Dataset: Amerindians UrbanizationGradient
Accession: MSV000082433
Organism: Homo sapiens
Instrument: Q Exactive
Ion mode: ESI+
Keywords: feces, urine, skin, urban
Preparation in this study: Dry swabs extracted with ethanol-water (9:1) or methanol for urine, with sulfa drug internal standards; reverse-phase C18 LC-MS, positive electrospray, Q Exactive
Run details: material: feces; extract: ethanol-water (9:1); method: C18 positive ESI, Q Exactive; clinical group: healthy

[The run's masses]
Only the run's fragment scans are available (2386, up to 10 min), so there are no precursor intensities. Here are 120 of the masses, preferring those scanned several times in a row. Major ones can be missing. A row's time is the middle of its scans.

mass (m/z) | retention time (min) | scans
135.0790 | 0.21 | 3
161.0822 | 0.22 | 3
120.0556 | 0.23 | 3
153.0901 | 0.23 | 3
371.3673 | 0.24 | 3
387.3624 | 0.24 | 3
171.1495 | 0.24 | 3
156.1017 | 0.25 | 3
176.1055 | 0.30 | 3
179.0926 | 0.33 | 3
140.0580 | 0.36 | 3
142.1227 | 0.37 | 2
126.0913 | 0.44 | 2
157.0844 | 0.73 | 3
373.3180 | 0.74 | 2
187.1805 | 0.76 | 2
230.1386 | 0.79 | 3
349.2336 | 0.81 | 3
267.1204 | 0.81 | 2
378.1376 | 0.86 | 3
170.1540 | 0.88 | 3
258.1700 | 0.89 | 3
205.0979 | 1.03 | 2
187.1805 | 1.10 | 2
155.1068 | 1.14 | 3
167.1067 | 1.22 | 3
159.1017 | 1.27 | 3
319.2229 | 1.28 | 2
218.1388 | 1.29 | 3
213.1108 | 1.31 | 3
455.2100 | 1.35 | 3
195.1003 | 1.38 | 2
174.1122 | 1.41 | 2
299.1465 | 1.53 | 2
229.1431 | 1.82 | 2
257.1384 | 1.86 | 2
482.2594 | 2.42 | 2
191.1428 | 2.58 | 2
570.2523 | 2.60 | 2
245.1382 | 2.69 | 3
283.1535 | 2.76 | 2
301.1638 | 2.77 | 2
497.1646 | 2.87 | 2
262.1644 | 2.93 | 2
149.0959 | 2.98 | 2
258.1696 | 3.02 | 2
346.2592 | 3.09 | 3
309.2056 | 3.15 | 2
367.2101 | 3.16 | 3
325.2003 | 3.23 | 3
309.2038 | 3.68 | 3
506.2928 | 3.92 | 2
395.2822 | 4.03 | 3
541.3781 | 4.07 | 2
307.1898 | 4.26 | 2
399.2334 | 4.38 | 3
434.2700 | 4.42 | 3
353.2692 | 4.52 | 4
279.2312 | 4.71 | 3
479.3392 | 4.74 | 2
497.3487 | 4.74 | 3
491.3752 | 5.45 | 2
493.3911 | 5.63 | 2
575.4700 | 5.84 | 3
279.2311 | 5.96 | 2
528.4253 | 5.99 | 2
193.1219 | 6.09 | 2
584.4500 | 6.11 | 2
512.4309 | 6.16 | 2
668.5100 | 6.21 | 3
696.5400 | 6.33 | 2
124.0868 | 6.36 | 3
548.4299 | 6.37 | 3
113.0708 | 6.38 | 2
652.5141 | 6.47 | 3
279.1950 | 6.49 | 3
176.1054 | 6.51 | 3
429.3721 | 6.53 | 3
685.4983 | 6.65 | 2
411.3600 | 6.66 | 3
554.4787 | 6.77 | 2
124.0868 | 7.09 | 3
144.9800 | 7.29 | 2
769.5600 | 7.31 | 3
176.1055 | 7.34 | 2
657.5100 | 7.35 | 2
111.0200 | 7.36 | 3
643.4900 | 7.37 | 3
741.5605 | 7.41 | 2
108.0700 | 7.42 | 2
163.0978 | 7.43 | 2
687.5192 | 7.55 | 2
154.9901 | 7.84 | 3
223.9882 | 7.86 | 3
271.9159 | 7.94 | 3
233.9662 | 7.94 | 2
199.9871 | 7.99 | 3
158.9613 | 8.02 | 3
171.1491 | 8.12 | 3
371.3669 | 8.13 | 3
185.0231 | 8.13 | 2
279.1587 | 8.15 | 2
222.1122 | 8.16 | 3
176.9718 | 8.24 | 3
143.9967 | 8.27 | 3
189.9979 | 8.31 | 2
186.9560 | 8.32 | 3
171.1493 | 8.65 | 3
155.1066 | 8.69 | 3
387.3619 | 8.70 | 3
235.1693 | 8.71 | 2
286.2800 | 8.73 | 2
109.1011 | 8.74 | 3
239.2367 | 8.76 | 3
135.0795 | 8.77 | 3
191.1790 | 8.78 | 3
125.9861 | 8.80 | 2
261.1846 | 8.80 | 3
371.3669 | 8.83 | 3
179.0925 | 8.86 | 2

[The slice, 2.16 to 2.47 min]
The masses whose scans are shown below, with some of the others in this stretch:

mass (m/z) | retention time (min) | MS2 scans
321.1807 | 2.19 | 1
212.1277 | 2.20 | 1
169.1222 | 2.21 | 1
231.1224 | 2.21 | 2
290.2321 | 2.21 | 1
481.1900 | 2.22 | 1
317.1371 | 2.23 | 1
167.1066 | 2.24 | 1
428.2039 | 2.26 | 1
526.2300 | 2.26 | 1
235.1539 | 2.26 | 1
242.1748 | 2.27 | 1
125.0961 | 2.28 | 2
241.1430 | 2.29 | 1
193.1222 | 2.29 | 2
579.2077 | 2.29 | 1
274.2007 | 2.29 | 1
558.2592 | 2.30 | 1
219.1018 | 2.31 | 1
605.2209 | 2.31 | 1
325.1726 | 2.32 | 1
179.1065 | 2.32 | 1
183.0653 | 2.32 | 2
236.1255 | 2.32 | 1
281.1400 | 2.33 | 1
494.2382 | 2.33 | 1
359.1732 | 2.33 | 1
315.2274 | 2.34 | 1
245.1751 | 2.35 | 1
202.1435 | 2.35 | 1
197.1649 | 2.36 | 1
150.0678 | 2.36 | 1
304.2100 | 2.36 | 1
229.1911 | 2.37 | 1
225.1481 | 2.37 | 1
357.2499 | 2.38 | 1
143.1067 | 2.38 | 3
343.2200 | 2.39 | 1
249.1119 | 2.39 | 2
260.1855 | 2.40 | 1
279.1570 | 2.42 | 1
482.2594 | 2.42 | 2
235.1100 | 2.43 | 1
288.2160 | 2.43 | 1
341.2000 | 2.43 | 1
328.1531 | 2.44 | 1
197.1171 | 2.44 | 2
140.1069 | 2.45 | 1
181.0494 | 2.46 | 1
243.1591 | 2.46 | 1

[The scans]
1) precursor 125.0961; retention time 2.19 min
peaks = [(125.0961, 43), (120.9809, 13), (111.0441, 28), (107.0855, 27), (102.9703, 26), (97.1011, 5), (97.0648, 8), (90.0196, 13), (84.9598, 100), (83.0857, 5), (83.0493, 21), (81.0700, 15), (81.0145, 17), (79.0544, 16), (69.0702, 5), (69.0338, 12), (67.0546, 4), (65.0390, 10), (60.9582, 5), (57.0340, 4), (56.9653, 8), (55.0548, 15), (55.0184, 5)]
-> Ion formula probably C8H13O+. May be an in-source fragment. Some main peaks are unassigned, so the spectrum may be mixed.

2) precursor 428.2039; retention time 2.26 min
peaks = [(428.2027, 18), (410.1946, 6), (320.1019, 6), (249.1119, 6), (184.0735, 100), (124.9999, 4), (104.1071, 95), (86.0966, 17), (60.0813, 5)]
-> Probably LPC 9:1;O2, C17H34NO9P, as [M+H]+. Confidence 0.77.
Peak assignments:
428.2027 = C17H35NO9P+ precursor
410.1946 = C17H33NO8P+ (loss of H2O)
249.1119 = C14H17O4+
184.0735 = C5H15NO4P+
124.9999 = C2H6O4P+
104.1071 = C5H14NO+
86.0966 = C5H12N+
60.0813 = C3H10N+

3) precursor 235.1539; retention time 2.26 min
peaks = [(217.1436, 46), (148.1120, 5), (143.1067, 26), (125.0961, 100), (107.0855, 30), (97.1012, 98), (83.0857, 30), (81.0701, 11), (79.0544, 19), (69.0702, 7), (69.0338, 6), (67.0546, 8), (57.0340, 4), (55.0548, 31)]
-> A weak lead: MG 8:0;O, C11H22O5, [M+H]+. Confidence 0.77.
Peak assignments:
217.1436 = C11H21O4+ (loss of H2O)
143.1067 = C8H15O2+ (loss of C3H8O3)
107.0855 = C8H11+
97.1012 = C7H13+
83.0857 = C6H11+
81.0701 = C6H9+
79.0544 = C6H7+
69.0702 = C5H9+
69.0338 = C4H5O+
67.0546 = C5H7+
57.0340 = C3H5O+
55.0548 = C4H7+

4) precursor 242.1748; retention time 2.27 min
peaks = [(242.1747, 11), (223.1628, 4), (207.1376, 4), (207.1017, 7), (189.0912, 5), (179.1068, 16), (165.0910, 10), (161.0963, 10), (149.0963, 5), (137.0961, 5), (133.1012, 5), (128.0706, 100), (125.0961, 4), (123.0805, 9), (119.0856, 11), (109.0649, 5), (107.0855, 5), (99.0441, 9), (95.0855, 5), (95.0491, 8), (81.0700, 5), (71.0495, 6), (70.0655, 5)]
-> Ion formula probably C13H24NO3+. Confidence 0.78.
Peak assignments:
242.1747 = C13H24NO3+ precursor
207.1376 = C13H19O2+ (loss of H2O + NH3)
179.1068 = C11H15O2+
165.0910 = C10H13O2+
161.0963 = C11H13O+
149.0963 = C10H13O+
137.0961 = C9H13O+
128.0706 = C6H10NO2+
119.0856 = C9H11+
109.0649 = C7H9O+
107.0855 = C8H11+
99.0441 = C5H7O2+
95.0855 = C7H11+
95.0491 = C6H7O+
81.0700 = C6H9+
71.0495 = C4H7O+
70.0655 = C4H8N+

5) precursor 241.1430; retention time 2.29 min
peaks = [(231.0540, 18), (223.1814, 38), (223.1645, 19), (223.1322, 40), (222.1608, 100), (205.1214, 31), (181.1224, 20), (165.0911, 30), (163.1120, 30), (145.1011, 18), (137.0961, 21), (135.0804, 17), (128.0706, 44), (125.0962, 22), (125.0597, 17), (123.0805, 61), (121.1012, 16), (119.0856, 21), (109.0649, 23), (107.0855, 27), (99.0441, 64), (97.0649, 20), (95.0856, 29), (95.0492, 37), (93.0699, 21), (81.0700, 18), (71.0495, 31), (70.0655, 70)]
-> Neutral losses: H2O to 223.1322, 2 H2O to 205.1214, C2H4O2 to 181.1224, C6H10O4 to 95.0856. Low-mass fragments fit 119.0856 C9H11+, 107.0855 C8H11+, 95.0856 C7H11+, 93.0699 C7H9+, 81.0700 C6H9+, 71.0495 C4H7O+, 70.0655 C4H8N+. Formula: undetermined. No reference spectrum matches.

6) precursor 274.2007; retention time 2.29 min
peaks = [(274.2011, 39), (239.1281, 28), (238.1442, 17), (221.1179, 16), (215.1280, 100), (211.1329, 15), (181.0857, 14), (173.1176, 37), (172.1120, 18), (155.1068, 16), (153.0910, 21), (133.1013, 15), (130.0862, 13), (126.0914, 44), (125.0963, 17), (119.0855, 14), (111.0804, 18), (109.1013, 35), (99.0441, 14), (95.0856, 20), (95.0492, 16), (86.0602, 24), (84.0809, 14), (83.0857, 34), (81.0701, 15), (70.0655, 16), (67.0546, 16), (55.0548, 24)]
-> Ion formula probably C14H28NO4+. Confidence 0.57.
Peak assignments:
274.2011 = C14H28NO4+ precursor
215.1280 = C11H19O4+ (loss of C3H9N)
211.1329 = C12H19O3+
173.1176 = C9H17O3+
172.1120 = C12H14N+
155.1068 = C9H15O2+
130.0862 = C6H12NO2+
126.0914 = C7H12NO+
119.0855 = C9H11+
111.0804 = C7H11O+
109.1013 = C8H13+
99.0441 = C5H7O2+
95.0856 = C7H11+
95.0492 = C6H7O+
86.0602 = C4H8NO+
84.0809 = C5H10N+
83.0857 = C6H11+
81.0701 = C6H9+
70.0655 = C4H8N+
67.0546 = C5H7+
55.0548 = C4H7+

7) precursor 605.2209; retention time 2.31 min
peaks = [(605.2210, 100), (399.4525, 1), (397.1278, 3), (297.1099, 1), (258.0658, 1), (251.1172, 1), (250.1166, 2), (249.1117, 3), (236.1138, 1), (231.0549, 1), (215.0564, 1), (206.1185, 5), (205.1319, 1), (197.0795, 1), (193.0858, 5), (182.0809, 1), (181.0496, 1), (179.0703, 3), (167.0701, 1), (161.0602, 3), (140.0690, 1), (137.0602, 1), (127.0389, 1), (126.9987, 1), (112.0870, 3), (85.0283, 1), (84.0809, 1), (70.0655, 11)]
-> Low-mass fragments fit 85.0283 C4H5O2+, 84.0809 C5H10N+, 70.0655 C4H8N+. Formula: undetermined. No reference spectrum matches.

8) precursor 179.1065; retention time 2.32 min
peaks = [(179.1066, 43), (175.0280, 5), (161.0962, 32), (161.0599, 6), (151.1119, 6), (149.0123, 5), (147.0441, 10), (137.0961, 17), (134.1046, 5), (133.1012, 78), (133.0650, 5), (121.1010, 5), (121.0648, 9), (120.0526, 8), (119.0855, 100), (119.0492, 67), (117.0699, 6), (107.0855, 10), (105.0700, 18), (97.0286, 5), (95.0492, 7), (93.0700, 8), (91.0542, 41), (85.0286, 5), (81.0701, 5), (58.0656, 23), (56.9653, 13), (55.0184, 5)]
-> C11H15O2+; most likely C11H14O2 as [M+H]+. No structure assigned. Confidence 0.73.
Possible structures (probability):
Loliolide, CC1(C)CC(O)CC2(C)OC(=O)C=C12 as [M+H-H2O]+: 0.19
4a,7-dimethyl-6,8a-dihydro-5H-chromen-2-one, CC1=CC2OC(=O)C=CC2(C)CC1 as [M+H]+: 0.04
something else: 0.77
Peak assignments:
179.1066 = C11H15O2+ precursor
161.0962 = C11H13O+ (loss of H2O)
151.1119 = C10H15O+ (loss of CO)
137.0961 = C9H13O+ (loss of C2H2O)
133.0650 = C9H9O+ (loss of C2H6O)
121.0648 = C8H9O+ (loss of C3H6O)
119.0855 = C9H11+ (loss of C2H4O2)
119.0492 = C8H7O+ (loss of C3H8O)
117.0699 = C9H9+ (loss of C2H6O2)
107.0855 = C8H11+ (loss of C3H4O2)
105.0700 = C8H9+ (loss of C3H6O2)
97.0286 = C5H5O2+ (loss of C6H10)
95.0492 = C6H7O+ (loss of C5H8O)
93.0700 = C7H9+ (loss of C4H6O2)
91.0542 = C7H7+ (loss of C4H8O2)
85.0286 = C4H5O2+ (loss of C7H10)
81.0701 = C6H9+ (loss of C5H6O2)
55.0184 = C3H3O+

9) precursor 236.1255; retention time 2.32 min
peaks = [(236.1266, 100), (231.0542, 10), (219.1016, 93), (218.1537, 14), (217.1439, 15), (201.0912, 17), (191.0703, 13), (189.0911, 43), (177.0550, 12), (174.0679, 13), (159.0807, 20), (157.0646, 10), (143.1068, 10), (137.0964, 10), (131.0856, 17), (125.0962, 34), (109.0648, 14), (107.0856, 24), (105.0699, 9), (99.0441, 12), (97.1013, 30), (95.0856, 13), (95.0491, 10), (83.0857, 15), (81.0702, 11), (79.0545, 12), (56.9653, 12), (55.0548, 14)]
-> Composition C11H19NNaO3+; not identified further. Another ion of the same compound would help confirm this.

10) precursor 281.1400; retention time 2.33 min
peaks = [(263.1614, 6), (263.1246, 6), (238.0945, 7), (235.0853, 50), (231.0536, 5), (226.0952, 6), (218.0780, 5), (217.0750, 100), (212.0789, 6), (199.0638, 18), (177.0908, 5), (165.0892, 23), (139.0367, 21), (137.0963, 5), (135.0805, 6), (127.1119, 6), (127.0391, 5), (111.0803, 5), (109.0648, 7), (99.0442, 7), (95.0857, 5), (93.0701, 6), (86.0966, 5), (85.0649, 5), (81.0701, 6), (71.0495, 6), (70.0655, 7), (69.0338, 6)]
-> Low-mass fragments fit 95.0857 C7H11+, 93.0701 C7H9+, 86.0966 C5H12N+, 81.0701 C6H9+, 70.0655 C4H8N+, 69.0338 C4H5O+. Tentative formulas, best first: C16H17N4O+, score 0.23. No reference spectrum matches.

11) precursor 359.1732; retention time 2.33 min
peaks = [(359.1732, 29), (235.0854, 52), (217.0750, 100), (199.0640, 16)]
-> Likely metal adduct ion. Confidence 0.77.

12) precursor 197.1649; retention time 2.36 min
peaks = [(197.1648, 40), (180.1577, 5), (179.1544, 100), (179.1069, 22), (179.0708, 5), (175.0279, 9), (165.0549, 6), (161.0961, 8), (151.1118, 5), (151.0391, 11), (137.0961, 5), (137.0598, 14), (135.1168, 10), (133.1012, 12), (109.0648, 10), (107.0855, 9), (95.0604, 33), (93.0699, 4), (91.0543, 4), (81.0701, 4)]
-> C11H21N2O+; most likely C11H20N2O as [M+H]+. No structure assigned. Confidence 0.77.
Peak assignments:
197.1648 = C11H21N2O+ precursor
179.1544 = C11H19N2+ (loss of H2O)
151.1118 = C10H15O+ (loss of CH6N2)
137.0961 = C9H13O+ (loss of C2H8N2)
109.0648 = C7H9O+ (loss of C4H12N2)
107.0855 = C8H11+ (loss of C3H10N2O)
95.0604 = C5H7N2+
93.0699 = C7H9+
91.0543 = C7H7+
81.0701 = C6H9+

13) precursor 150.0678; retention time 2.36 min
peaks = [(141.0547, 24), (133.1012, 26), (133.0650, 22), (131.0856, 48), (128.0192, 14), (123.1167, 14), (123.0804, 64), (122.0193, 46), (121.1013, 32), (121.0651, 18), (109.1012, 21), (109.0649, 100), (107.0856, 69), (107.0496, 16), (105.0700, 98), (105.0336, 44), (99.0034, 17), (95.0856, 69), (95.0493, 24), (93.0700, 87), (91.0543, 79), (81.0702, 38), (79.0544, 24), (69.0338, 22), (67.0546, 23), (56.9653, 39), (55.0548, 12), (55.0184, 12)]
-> Low-mass fragments fit 107.0496 C7H7O+, 105.0700 C8H9+, 93.0700 C7H9+, 91.0543 C7H7+, 81.0702 C6H9+, 79.0544 C6H7+, 67.0546 C5H7+, 55.0548 C4H7+, 55.0184 C3H3O+. Formula: undetermined. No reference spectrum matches.

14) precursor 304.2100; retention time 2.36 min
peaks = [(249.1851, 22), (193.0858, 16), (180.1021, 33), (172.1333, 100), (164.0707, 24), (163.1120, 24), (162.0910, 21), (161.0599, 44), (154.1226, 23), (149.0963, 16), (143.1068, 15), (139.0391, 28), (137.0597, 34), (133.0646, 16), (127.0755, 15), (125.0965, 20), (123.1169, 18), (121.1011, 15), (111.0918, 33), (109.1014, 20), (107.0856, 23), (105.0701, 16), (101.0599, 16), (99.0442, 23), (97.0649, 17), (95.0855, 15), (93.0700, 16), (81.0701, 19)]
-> A weak lead: CAR 8:0;O, C15H29NO5, [M+H]+. A better scan would help confirm this. Confidence 0.58.
Peak assignments:
172.1333 = C9H18NO2+
164.0707 = C9H10NO2+
163.1120 = C11H15O+
162.0910 = C10H12NO+
161.0599 = C10H9O2+
154.1226 = C9H16NO+
149.0963 = C10H13O+
143.1068 = C8H15O2+
139.0391 = C7H7O3+
137.0597 = C8H9O2+
133.0646 = C9H9O+
127.0755 = C7H11O2+
123.1169 = C9H15+
109.1014 = C8H13+
107.0856 = C8H11+
105.0701 = C8H9+
101.0599 = C5H9O2+
99.0442 = C5H7O2+
97.0649 = C6H9O+
95.0855 = C7H11+
93.0700 = C7H9+
81.0701 = C6H9+

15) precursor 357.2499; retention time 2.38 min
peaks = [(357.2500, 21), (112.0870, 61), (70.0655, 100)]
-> Low-mass fragments fit 70.0655 C4H8N+. Tentative formulas, best first: C17H33N4O4+, score 0.42. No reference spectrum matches.

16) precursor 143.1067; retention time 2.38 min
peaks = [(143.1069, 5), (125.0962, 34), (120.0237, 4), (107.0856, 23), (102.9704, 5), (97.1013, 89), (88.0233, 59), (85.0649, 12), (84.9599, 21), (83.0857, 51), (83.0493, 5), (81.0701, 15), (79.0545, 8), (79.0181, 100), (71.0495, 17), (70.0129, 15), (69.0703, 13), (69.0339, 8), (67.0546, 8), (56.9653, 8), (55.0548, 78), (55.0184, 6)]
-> C8H15O2+; most likely C8H14O2 as [M+H]+. No structure assigned. Confidence 0.85.
Peak assignments:
143.1069 = C8H15O2+ precursor
107.0856 = C8H11+ (loss of 2 H2O)
97.1013 = C7H13+ (loss of CH2O2)
85.0649 = C5H9O+ (loss of C3H6O)
83.0857 = C6H11+ (loss of C2H4O2)
83.0493 = C5H7O+ (loss of C3H8O)
81.0701 = C6H9+ (loss of C2H6O2)
79.0545 = C6H7+
71.0495 = C4H7O+ (loss of C4H8O)
69.0703 = C5H9+ (loss of C3H6O2)
69.0339 = C4H5O+ (loss of C4H10O)
67.0546 = C5H7+ (loss of C3H8O2)
55.0548 = C4H7+ (loss of C4H8O2)
55.0184 = C3H3O+ (loss of C5H12O)

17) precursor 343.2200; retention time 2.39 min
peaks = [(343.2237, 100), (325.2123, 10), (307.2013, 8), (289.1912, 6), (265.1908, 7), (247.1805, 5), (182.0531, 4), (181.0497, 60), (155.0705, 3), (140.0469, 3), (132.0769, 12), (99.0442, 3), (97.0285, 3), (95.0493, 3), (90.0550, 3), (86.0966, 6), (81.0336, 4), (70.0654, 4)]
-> Low-mass fragments fit 86.0966 C5H12N+, 70.0654 C4H8N+. Formula: undetermined. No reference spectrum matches.

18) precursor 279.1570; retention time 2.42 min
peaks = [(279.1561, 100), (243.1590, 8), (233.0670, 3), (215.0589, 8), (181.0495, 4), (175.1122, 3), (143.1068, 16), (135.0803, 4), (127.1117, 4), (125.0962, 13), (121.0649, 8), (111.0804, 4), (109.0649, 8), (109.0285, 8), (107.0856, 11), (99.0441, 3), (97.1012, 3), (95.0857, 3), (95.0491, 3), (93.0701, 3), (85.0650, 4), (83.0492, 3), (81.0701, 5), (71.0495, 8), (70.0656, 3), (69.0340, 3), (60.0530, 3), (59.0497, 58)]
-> C14H24NaO4+; most likely C14H24O4 as [M+Na]+. No structure assigned. Confidence 0.79.
Peak assignments:
279.1561 = C14H24NaO4+ precursor
243.1590 = C13H23O4+ (loss of CHNa)
175.1122 = C12H15O+
143.1068 = C8H15O2+
135.0803 = C9H11O+
127.1117 = C8H15O+
121.0649 = C8H9O+
111.0804 = C7H11O+
109.0649 = C7H9O+
109.0285 = C6H5O2+
107.0856 = C8H11+
99.0441 = C5H7O2+
97.1012 = C7H13+
95.0857 = C7H11+
95.0491 = C6H7O+
93.0701 = C7H9+
85.0650 = C5H9O+
83.0492 = C5H7O+
81.0701 = C6H9+
71.0495 = C4H7O+
69.0340 = C4H5O+
59.0497 = C3H7O+

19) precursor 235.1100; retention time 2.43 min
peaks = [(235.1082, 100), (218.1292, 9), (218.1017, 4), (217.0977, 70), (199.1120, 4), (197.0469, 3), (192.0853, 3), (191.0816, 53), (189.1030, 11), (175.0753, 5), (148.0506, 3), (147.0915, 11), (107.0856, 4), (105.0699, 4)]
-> C12H15N2O3+; most likely C12H14N2O3 as [M+H]+. No structure assigned. Confidence 0.82.
Peak assignments:
235.1082 = C12H15N2O3+ precursor
217.0977 = C12H13N2O2+ (loss of H2O)
191.0816 = C10H11N2O2+ (loss of C2H4O)
189.1030 = C11H13N2O+ (loss of CH2O2)
175.0753 = C11H11O2+ (loss of CH4N2O)
147.0915 = C9H11N2+ (loss of C3H4O3)
107.0856 = C8H11+
105.0699 = C8H9+

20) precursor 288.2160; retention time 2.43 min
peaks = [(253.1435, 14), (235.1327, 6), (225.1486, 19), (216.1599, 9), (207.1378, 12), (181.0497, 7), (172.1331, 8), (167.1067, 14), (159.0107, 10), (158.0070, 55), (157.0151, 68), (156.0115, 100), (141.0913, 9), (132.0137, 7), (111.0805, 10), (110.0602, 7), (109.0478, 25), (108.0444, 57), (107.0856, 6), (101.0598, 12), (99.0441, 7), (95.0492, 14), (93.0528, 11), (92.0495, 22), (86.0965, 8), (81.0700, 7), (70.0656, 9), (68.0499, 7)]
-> Ion formula probably C15H30NO4+. Another ion of the same compound would help confirm this.

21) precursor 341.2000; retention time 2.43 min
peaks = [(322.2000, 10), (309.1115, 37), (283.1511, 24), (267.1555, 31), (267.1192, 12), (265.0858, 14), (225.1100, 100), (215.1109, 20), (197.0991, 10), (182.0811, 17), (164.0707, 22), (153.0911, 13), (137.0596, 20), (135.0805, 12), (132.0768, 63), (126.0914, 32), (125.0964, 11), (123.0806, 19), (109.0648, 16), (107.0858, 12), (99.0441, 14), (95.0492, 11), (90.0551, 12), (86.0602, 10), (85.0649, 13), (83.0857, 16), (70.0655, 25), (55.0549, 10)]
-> Low-mass fragments fit 107.0858 C8H11+, 90.0551 C3H8NO2+, 86.0602 C4H8NO+, 83.0857 C6H11+, 70.0655 C4H8N+, 55.0549 C4H7+. Formula: undetermined. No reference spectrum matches.

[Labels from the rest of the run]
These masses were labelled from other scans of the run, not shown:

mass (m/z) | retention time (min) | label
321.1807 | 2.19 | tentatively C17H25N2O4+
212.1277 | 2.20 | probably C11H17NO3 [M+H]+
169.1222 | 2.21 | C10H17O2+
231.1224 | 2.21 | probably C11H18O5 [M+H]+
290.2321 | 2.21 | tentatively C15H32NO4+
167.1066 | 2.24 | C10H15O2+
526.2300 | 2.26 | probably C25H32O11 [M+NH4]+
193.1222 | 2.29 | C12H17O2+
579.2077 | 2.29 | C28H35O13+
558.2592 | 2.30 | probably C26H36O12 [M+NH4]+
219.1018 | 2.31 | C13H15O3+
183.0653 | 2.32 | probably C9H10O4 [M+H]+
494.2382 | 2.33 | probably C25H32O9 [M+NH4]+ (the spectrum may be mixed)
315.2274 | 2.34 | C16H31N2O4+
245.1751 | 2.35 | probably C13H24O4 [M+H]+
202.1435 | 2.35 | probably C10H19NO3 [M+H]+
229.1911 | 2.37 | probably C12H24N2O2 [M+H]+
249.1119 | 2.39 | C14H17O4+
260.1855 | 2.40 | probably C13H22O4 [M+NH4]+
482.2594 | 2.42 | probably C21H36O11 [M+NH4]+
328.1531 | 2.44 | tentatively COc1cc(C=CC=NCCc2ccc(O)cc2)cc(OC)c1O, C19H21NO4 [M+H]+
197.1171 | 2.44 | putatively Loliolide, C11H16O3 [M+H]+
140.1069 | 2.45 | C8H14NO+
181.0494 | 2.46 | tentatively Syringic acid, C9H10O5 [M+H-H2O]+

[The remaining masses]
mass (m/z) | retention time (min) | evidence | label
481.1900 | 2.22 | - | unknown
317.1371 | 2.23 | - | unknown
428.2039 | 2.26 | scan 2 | likely LPC 9:1;O2, C17H34NO9P [M+H]+
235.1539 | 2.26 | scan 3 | tentatively MG 8:0;O, C11H22O5 [M+H]+
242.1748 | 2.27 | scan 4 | tentatively C13H24NO3+
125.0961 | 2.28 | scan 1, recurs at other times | tentatively C8H13O+ (the spectrum may be mixed) (perhaps background, or a peak's tail)
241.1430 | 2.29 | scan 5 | unknown
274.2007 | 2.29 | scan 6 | tentatively C14H28NO4+
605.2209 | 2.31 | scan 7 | unknown
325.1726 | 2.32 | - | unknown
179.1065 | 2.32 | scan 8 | probably C11H14O2 [M+H]+
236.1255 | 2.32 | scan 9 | probably C11H19NNaO3+
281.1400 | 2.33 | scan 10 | unknown
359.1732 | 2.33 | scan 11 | probably a metal adduct ion
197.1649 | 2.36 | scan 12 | probably C11H20N2O [M+H]+
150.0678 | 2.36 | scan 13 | unknown
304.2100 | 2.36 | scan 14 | tentatively CAR 8:0;O, C15H29NO5 [M+H]+
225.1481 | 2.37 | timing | probably [M+H-H2O]+ of the molecule that gives 260.1855 (C13H22O4)
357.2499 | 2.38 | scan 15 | unknown
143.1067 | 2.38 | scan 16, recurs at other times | probably C8H14O2 [M+H]+ (perhaps background, or a peak's tail)
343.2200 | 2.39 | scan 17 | unknown
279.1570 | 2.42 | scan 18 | probably C14H24O4 [M+Na]+
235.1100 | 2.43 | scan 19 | probably C12H14N2O3 [M+H]+
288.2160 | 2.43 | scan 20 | tentatively C15H30NO4+
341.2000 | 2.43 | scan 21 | unknown
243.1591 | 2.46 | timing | probably [M+H]+ of the molecule that gives 260.1855 (C13H22O4)

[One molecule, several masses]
- At 2.40 min, 3 masses probably come from one molecule, C13H22O4: 260.1855 [M+NH4]+, 243.1591 [M+H]+ and 225.1481 [M+H-H2O]+.